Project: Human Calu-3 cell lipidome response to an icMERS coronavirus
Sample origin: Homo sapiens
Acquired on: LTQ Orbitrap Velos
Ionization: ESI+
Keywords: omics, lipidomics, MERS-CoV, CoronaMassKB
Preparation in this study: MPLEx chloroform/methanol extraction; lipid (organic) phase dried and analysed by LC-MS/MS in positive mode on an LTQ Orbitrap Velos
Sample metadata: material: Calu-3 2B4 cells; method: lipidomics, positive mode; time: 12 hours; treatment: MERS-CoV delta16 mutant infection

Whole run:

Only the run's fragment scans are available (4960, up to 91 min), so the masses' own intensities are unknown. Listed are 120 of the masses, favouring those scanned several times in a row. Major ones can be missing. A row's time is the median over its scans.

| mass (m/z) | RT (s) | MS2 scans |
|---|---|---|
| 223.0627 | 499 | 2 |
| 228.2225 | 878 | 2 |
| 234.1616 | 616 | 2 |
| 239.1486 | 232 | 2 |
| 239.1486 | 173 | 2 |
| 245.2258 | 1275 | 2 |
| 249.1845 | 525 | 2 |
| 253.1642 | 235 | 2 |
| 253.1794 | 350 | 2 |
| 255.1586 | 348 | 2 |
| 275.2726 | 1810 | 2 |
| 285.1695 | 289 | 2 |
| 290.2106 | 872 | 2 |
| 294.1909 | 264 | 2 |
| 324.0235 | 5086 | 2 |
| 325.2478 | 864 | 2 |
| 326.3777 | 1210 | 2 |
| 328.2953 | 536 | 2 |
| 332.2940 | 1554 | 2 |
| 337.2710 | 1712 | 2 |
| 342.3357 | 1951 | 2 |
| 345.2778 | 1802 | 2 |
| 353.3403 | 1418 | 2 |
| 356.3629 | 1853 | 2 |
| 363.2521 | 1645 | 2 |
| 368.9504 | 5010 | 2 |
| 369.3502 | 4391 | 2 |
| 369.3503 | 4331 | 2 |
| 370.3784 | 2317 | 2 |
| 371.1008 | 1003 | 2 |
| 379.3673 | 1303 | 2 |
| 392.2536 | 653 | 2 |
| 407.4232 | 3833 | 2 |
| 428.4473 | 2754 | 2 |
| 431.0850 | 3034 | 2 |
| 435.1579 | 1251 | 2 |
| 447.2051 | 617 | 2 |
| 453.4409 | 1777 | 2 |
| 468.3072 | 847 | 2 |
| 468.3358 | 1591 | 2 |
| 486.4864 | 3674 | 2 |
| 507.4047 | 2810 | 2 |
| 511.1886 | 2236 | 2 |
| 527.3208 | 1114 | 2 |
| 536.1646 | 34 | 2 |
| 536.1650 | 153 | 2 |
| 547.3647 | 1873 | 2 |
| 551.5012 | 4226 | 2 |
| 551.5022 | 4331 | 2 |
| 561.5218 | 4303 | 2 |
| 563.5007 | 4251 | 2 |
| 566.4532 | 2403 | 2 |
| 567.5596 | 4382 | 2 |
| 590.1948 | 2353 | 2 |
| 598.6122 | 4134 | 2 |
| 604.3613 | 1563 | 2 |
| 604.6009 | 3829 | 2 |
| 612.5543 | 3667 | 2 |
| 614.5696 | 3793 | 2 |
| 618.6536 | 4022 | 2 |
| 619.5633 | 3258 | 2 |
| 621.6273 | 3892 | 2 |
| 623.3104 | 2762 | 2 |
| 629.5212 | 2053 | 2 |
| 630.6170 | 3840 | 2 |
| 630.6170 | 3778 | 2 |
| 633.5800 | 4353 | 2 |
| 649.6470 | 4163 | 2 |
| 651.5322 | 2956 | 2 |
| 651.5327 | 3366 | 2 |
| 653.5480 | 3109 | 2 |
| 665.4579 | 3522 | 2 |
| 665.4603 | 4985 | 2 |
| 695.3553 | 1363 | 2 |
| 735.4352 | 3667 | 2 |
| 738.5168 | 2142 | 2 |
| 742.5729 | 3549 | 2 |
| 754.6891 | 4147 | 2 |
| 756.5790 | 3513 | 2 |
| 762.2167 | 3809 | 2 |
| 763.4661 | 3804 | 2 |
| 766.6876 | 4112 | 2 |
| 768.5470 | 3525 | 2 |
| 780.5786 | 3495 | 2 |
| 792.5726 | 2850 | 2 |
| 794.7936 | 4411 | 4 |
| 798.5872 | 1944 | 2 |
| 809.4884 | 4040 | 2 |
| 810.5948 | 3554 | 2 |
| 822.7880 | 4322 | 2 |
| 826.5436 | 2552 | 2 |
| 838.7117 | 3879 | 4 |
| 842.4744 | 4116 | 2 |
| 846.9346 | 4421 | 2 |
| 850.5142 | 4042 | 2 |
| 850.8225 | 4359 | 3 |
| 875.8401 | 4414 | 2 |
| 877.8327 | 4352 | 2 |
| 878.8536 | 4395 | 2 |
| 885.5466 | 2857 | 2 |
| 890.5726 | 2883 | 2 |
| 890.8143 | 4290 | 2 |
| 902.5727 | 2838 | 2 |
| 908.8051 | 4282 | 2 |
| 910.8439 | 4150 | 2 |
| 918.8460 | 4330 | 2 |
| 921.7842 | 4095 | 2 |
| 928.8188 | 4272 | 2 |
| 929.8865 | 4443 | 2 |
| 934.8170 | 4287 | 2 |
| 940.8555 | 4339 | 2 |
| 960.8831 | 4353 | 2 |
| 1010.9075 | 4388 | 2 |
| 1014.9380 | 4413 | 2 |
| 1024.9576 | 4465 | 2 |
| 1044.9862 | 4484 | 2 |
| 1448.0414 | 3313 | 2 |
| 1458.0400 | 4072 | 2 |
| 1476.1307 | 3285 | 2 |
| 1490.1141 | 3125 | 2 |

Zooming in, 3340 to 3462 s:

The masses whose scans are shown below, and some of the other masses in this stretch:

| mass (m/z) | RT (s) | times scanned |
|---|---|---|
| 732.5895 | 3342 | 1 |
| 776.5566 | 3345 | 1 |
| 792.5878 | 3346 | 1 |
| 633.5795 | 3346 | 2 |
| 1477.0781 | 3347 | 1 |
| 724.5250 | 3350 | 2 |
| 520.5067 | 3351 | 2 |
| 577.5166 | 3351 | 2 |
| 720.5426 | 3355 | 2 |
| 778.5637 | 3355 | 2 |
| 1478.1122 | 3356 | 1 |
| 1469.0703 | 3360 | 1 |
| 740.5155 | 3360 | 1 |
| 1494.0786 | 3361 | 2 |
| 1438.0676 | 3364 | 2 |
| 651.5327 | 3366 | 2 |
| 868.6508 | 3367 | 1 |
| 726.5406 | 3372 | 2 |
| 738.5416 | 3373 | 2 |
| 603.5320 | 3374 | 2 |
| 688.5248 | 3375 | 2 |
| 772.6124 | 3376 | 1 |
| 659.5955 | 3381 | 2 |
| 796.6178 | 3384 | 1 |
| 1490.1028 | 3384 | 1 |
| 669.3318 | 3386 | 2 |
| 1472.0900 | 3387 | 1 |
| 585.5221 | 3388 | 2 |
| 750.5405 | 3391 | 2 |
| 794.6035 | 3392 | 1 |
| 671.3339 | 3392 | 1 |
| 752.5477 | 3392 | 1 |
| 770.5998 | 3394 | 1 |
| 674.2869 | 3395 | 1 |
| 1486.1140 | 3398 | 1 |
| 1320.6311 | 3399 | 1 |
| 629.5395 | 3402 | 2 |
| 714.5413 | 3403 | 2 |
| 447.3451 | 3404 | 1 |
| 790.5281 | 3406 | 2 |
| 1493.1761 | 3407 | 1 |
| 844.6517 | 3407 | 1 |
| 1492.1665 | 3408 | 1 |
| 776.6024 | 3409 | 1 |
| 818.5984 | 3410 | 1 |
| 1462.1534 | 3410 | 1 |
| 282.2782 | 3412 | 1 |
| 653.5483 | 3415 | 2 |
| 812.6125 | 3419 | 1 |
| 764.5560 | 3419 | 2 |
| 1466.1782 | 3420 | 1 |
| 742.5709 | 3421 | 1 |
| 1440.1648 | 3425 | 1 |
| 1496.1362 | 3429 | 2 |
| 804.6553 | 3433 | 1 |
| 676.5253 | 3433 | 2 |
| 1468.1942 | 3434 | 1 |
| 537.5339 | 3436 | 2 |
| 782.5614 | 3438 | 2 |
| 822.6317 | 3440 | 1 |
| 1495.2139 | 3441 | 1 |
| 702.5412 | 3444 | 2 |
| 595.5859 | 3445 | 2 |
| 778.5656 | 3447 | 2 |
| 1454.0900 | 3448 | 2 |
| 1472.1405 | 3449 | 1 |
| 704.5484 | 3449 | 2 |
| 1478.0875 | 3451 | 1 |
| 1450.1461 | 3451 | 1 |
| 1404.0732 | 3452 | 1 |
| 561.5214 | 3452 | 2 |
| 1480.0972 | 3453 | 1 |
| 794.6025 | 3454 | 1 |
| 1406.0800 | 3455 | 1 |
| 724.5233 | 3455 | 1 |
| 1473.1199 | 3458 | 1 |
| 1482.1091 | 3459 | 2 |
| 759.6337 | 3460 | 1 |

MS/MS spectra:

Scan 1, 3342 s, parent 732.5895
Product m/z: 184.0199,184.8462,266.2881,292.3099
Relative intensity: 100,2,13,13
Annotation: Tentative composition C41H83NO7P+. A better scan would help confirm this. Some main peaks are unassigned, so the spectrum may be mixed.

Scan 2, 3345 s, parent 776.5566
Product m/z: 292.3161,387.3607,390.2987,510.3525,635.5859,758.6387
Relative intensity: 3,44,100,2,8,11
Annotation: Tentative composition C45H79NO7P+.

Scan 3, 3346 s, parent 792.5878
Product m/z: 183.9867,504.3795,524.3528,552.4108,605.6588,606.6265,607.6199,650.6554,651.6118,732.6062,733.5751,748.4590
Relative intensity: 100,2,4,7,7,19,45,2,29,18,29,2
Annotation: Tentative composition C46H83NO7P+. A better scan would help confirm this.

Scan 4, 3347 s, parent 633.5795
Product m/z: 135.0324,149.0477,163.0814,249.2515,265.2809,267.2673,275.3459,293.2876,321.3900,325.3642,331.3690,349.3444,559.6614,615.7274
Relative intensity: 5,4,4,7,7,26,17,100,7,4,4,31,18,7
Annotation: Tentative composition C41H77O4+. Some main peaks are unassigned, so the spectrum may be mixed.

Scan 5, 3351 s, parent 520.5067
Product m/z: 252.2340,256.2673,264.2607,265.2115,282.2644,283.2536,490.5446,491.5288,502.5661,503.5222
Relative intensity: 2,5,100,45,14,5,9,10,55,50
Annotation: Ion formula C34H66NO2+; adduct and structure open. A better scan would help confirm this. Some main peaks are unassigned, so the spectrum may be mixed.

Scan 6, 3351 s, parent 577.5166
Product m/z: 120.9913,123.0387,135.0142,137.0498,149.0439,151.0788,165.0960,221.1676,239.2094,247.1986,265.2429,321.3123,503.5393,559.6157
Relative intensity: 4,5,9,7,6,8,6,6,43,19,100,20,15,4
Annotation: Ion formula C37H69O4+; adduct and structure open. A better scan would help confirm this. Some main peaks are unassigned, so the spectrum may be mixed.

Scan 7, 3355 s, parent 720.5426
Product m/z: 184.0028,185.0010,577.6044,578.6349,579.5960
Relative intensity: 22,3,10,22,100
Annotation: Tentative composition C39H77NO8P+. What was isolated is the M+2 isotope of that ion. Estimated probability 0.83.

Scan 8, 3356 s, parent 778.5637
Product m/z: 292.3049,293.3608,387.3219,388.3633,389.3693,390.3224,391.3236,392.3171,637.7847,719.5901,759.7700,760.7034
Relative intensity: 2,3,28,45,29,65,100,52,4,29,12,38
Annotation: Tentative composition C45H79NO7P+. What was isolated is the M+2 isotope of that ion.

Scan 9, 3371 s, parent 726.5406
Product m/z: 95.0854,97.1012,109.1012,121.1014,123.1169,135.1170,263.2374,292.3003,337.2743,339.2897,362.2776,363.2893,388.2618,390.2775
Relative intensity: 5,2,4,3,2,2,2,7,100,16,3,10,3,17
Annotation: C41H77NO7P+; most likely C41H76NO7P as [M+H]+. No structure assigned. Estimated probability 0.98. Class: Glycerophospholipids.
Peaks:
390.2775 = C20H41NO4P+
363.2893 = C23H39O3+
339.2897 = C21H39O3+
337.2743 = C21H37O3+
292.3003 = C20H38N+
109.1012 = C8H13+
95.0854 = C7H11+

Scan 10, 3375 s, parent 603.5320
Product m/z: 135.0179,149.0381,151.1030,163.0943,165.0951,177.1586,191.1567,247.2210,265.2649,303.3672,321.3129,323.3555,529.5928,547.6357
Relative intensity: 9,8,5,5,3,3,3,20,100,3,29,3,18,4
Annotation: Ion formula C39H71O4+; adduct and structure open. A better scan would help confirm this. Some main peaks are unassigned, so the spectrum may be mixed.

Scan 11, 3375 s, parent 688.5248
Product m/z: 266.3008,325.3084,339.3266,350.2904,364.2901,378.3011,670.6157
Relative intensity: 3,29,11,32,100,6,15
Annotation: Ion formula C38H75NO7P+; adduct and structure open. Estimated probability 0.98. Class: Glycerophospholipids. A better scan would help confirm this.
Peaks:
378.3011 = C23H40NO3+
339.3266 = C22H43O2+

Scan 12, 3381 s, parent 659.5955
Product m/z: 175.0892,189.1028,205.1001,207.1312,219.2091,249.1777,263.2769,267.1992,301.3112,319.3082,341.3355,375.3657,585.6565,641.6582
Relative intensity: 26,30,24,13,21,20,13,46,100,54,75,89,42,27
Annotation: Tentative composition C43H79O4+.

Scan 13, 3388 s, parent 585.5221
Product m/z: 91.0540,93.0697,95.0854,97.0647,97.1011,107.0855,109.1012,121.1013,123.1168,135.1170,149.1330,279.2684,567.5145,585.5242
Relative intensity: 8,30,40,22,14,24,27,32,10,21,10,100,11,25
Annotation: Tentative composition C39H69O3+. This ion alone may not settle the call. Estimated probability 0.84.
Peaks:
585.5242 = precursor
567.5145 = C39H67O2+
279.2684 = C19H35O+
149.1330 = C11H17+
135.1170 = C10H15+
123.1168 = C9H15+
121.1013 = C9H13+
109.1012 = C8H13+
107.0855 = C8H11+
97.1011 = C7H13+
97.0647 = C6H9O+
95.0854 = C7H11+
93.0697 = C7H9+
91.0540 = C7H7+

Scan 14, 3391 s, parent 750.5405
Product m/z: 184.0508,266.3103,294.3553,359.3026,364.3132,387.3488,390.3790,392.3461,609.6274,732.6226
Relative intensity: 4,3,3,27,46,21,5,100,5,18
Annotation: Tentative composition C43H77NO7P+. A better scan would help confirm this. Estimated probability 0.64.
Peaks:
387.3488 = C23H47O4+

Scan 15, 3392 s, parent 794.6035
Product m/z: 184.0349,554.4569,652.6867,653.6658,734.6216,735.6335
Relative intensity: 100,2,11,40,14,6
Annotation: Tentative composition C46H85NO7P+. A better scan would help confirm this.

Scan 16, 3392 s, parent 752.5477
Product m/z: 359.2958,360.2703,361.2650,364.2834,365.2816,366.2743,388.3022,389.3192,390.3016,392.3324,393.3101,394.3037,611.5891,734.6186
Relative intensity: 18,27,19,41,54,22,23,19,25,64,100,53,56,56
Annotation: Ion formula C43H77NO7P+; adduct and structure open. What was isolated is the M+2 isotope of that ion.

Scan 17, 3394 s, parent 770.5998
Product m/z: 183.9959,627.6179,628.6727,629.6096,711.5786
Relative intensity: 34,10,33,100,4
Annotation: Tentative composition C44H85NO7P+. A better scan would help confirm this.

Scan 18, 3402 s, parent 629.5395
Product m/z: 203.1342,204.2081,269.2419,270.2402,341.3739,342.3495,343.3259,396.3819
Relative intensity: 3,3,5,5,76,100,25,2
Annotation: Ion formula C41H71O4+; adduct and structure open. What was isolated is the M+2 isotope of that ion.

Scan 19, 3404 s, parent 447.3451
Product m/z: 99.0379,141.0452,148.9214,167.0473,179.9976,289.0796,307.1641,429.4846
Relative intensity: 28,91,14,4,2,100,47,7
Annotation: Tentative composition C28H47O4+. A better scan would help confirm this. Some main peaks are unassigned, so the spectrum may be mixed.

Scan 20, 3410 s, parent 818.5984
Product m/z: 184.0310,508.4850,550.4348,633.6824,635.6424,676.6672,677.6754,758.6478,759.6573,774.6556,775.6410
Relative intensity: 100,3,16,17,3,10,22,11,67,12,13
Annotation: Tentative composition C46H86NNaO7P+. This ion alone may not settle the call. Some main peaks are unassigned, so the spectrum may be mixed.

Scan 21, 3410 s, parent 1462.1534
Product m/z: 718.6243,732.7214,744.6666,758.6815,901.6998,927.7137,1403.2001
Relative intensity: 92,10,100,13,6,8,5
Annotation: Tentative composition C80H164N2NaO14P2+. This ion alone may not settle the call. Some main peaks are unassigned, so the spectrum may be mixed.

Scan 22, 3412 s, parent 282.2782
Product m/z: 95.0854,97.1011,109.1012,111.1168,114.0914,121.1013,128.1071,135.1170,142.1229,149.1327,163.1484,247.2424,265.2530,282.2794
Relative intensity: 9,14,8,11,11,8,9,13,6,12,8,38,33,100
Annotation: Tentatively the lipid FA 18:1 amide (C18H35NO, [M+H]+). Estimated probability 0.61.
Peaks:
282.2794 = precursor
265.2530 = C18H33O+
247.2424 = C18H31+
149.1327 = C11H17+
142.1229 = C8H16NO+
135.1170 = C10H15+
128.1071 = C7H14NO+
121.1013 = C9H13+
114.0914 = C6H12NO+
111.1168 = C8H15+
109.1012 = C8H13+
97.1011 = C7H13+
95.0854 = C7H11+

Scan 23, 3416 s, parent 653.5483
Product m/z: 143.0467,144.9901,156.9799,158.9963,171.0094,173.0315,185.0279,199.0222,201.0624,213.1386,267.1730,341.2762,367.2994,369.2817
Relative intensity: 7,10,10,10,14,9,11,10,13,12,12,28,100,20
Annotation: Ion formula C43H73O4+; adduct and structure open. A better scan would help confirm this.

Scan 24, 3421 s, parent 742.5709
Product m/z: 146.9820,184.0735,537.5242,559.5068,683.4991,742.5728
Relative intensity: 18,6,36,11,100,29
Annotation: C40H82NNaO7P+; most likely C40H82NO7P as [M+Na]+. No structure assigned. Estimated probability 0.95. Class: Glycerophospholipids.
Peaks:
742.5728 = precursor
683.4991 = C37H73NaO7P+
537.5242 = C35H69O3+
146.9820 = C2H5NaO4P+

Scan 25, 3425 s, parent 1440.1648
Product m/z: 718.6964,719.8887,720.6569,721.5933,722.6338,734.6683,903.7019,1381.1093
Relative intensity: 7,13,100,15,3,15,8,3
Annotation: Tentative composition C80H165N2O14P2+. This ion alone may not settle the call. Some main peaks are unassigned, so the spectrum may be mixed.

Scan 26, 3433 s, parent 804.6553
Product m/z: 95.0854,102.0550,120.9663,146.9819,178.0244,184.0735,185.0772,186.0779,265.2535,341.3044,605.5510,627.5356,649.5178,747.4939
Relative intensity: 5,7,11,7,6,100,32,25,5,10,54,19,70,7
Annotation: Low-mass fragments fit 102.0550 C4H8NO2+, 95.0854 C7H11+.

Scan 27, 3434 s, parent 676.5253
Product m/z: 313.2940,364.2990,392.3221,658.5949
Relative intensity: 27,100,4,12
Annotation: Lipid PE O-32:1 (C37H74NO7P, [M+H]+); chains and positions are not fixed. A better scan would help confirm this. Estimated probability 0.91.

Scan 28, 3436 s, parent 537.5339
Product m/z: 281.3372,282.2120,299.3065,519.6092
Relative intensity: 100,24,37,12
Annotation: Ion formula C34H69N2O2+; adduct and structure open. A better scan would help confirm this. Some main peaks are unassigned, so the spectrum may be mixed.

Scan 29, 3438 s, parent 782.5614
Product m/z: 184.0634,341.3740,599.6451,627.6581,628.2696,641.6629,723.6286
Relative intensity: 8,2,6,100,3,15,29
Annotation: Ion formula C42H82NNaO8P+; adduct and structure open. A better scan would help confirm this. Some main peaks are unassigned, so the spectrum may be mixed.

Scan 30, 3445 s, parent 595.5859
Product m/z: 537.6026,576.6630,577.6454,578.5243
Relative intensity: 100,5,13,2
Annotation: Reads as inorganic or metal-containing ion. Estimated probability 0.65.

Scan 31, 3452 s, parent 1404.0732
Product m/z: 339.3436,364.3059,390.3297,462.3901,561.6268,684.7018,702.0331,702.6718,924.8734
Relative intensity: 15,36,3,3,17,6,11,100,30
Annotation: Tentative composition C78H153N2O14P2+. This ion alone may not settle the call. Some main peaks are unassigned, so the spectrum may be mixed.

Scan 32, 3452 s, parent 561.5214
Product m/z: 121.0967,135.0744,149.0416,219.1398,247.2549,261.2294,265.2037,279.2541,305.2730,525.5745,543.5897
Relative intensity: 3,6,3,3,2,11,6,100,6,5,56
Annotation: Tentative composition C37H69O3+. A better scan would help confirm this. Some main peaks are unassigned, so the spectrum may be mixed.

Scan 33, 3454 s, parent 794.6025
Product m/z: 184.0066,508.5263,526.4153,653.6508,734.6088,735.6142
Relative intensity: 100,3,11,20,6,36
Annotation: Tentative composition C46H85NO7P+. Estimated probability 0.81. Class: Glycerophospholipids. A better scan would help confirm this.

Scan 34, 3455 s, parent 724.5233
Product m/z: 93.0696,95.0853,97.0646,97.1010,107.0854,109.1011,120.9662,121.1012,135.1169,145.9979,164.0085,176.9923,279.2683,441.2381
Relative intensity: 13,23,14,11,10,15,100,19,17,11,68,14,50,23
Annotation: Ion formula C39H76NNaO7P+; adduct and structure open. Estimated probability 0.95. Class: Glycerophospholipids.
Peaks:
441.2381 = C21H39NaO6P+
279.2683 = C19H35O+
176.9923 = C3H7NaO5P+
164.0085 = C2H8NNaO4P+
145.9979 = C2H6NNaO3P+
135.1169 = C10H15+
121.1012 = C9H13+
109.1011 = C8H13+
107.0854 = C8H11+
97.1010 = C7H13+
97.0646 = C6H9O+
95.0853 = C7H11+
93.0696 = C7H9+

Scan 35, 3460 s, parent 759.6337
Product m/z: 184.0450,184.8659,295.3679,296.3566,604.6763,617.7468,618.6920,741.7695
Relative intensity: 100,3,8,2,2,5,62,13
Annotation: Tentative composition C43H88N2O6P+. A better scan would help confirm this.

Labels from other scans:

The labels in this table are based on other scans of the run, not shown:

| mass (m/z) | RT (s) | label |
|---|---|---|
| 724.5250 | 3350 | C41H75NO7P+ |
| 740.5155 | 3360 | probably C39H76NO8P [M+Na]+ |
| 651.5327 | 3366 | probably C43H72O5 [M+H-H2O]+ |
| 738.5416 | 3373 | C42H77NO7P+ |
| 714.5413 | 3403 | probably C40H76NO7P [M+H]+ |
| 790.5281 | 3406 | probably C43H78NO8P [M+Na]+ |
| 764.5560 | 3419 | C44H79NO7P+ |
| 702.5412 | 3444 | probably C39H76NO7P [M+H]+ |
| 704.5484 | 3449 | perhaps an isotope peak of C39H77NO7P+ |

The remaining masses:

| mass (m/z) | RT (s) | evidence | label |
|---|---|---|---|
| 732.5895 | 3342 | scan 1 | tentatively C41H83NO7P+ (the spectrum may be mixed) |
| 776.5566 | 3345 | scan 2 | tentatively C45H79NO7P+ |
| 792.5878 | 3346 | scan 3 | tentatively C46H83NO7P+ |
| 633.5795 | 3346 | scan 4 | tentatively C41H77O4+ (the spectrum may be mixed) |
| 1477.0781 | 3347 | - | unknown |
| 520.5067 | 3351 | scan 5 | probably C34H66NO2+ (the spectrum may be mixed) |
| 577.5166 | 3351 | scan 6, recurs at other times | probably C37H69O4+ (the spectrum may be mixed) (perhaps background, or a peak's tail) |
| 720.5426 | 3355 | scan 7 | perhaps an isotope peak of C39H77NO8P+ |
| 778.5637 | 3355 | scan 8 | perhaps an isotope peak of C45H79NO7P+ |
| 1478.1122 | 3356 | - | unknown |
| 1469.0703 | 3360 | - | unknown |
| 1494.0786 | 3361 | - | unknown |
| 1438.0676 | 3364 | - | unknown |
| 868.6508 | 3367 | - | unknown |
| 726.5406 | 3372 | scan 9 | probably C41H76NO7P [M+H]+ |
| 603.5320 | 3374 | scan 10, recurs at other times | probably C39H71O4+ (the spectrum may be mixed) (perhaps background, or a peak's tail) |
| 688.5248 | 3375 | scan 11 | probably C38H75NO7P+ |
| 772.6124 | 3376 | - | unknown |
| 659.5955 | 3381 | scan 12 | tentatively C43H79O4+ |
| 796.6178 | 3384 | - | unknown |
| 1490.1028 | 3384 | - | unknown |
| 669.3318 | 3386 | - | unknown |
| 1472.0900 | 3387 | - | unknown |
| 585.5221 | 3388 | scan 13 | tentatively C39H69O3+ |
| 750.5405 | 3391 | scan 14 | tentatively C43H77NO7P+ |
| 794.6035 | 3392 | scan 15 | tentatively C46H85NO7P+ |
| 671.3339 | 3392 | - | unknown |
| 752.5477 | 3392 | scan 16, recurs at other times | perhaps an isotope peak of C43H77NO7P+ (perhaps background, or a peak's tail) |
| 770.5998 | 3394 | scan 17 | tentatively C44H85NO7P+ |
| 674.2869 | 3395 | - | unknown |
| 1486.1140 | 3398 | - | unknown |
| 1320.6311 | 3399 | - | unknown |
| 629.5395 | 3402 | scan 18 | perhaps an isotope peak of C41H71O4+ |
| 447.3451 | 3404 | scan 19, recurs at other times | tentatively C28H47O4+ (the spectrum may be mixed) (perhaps background, or a peak's tail) |
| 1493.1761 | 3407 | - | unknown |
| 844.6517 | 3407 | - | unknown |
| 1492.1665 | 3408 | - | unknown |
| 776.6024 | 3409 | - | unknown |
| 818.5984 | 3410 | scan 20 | tentatively C46H86NNaO7P+ (the spectrum may be mixed) |
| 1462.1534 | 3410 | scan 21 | tentatively C80H164N2NaO14P2+ (the spectrum may be mixed) |
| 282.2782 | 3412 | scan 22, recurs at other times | tentatively FA 18:1 amide, C18H35NO [M+H]+, usually a lab contaminant (perhaps background, or a peak's tail) |
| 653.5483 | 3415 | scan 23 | probably C43H73O4+ |
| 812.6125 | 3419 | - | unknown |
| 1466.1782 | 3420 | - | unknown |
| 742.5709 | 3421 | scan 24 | probably C40H82NO7P [M+Na]+ |
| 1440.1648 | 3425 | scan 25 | tentatively C80H165N2O14P2+ (the spectrum may be mixed) |
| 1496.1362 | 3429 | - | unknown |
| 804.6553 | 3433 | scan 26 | unknown |
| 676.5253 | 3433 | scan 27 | likely PE O-32:1, C37H74NO7P [M+H]+ |
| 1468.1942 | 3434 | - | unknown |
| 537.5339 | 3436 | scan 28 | probably C34H69N2O2+ (the spectrum may be mixed) |
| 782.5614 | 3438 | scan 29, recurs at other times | probably C42H82NNaO8P+ (the spectrum may be mixed) (perhaps background, or a peak's tail) |
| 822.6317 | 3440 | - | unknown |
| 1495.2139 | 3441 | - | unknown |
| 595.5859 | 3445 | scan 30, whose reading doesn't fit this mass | unknown |
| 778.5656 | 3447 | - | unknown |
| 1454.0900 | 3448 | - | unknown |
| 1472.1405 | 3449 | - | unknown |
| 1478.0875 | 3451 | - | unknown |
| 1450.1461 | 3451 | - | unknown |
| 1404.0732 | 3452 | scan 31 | tentatively C78H153N2O14P2+ (the spectrum may be mixed) |
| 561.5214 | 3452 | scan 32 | tentatively C37H69O3+ (the spectrum may be mixed) |
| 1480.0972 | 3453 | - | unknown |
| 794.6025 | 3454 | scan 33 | tentatively C46H85NO7P+ |
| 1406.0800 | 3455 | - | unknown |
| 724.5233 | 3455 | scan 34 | C39H76NNaO7P+ |
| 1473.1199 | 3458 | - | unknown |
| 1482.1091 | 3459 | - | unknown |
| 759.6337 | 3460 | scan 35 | tentatively C43H88N2O6P+ |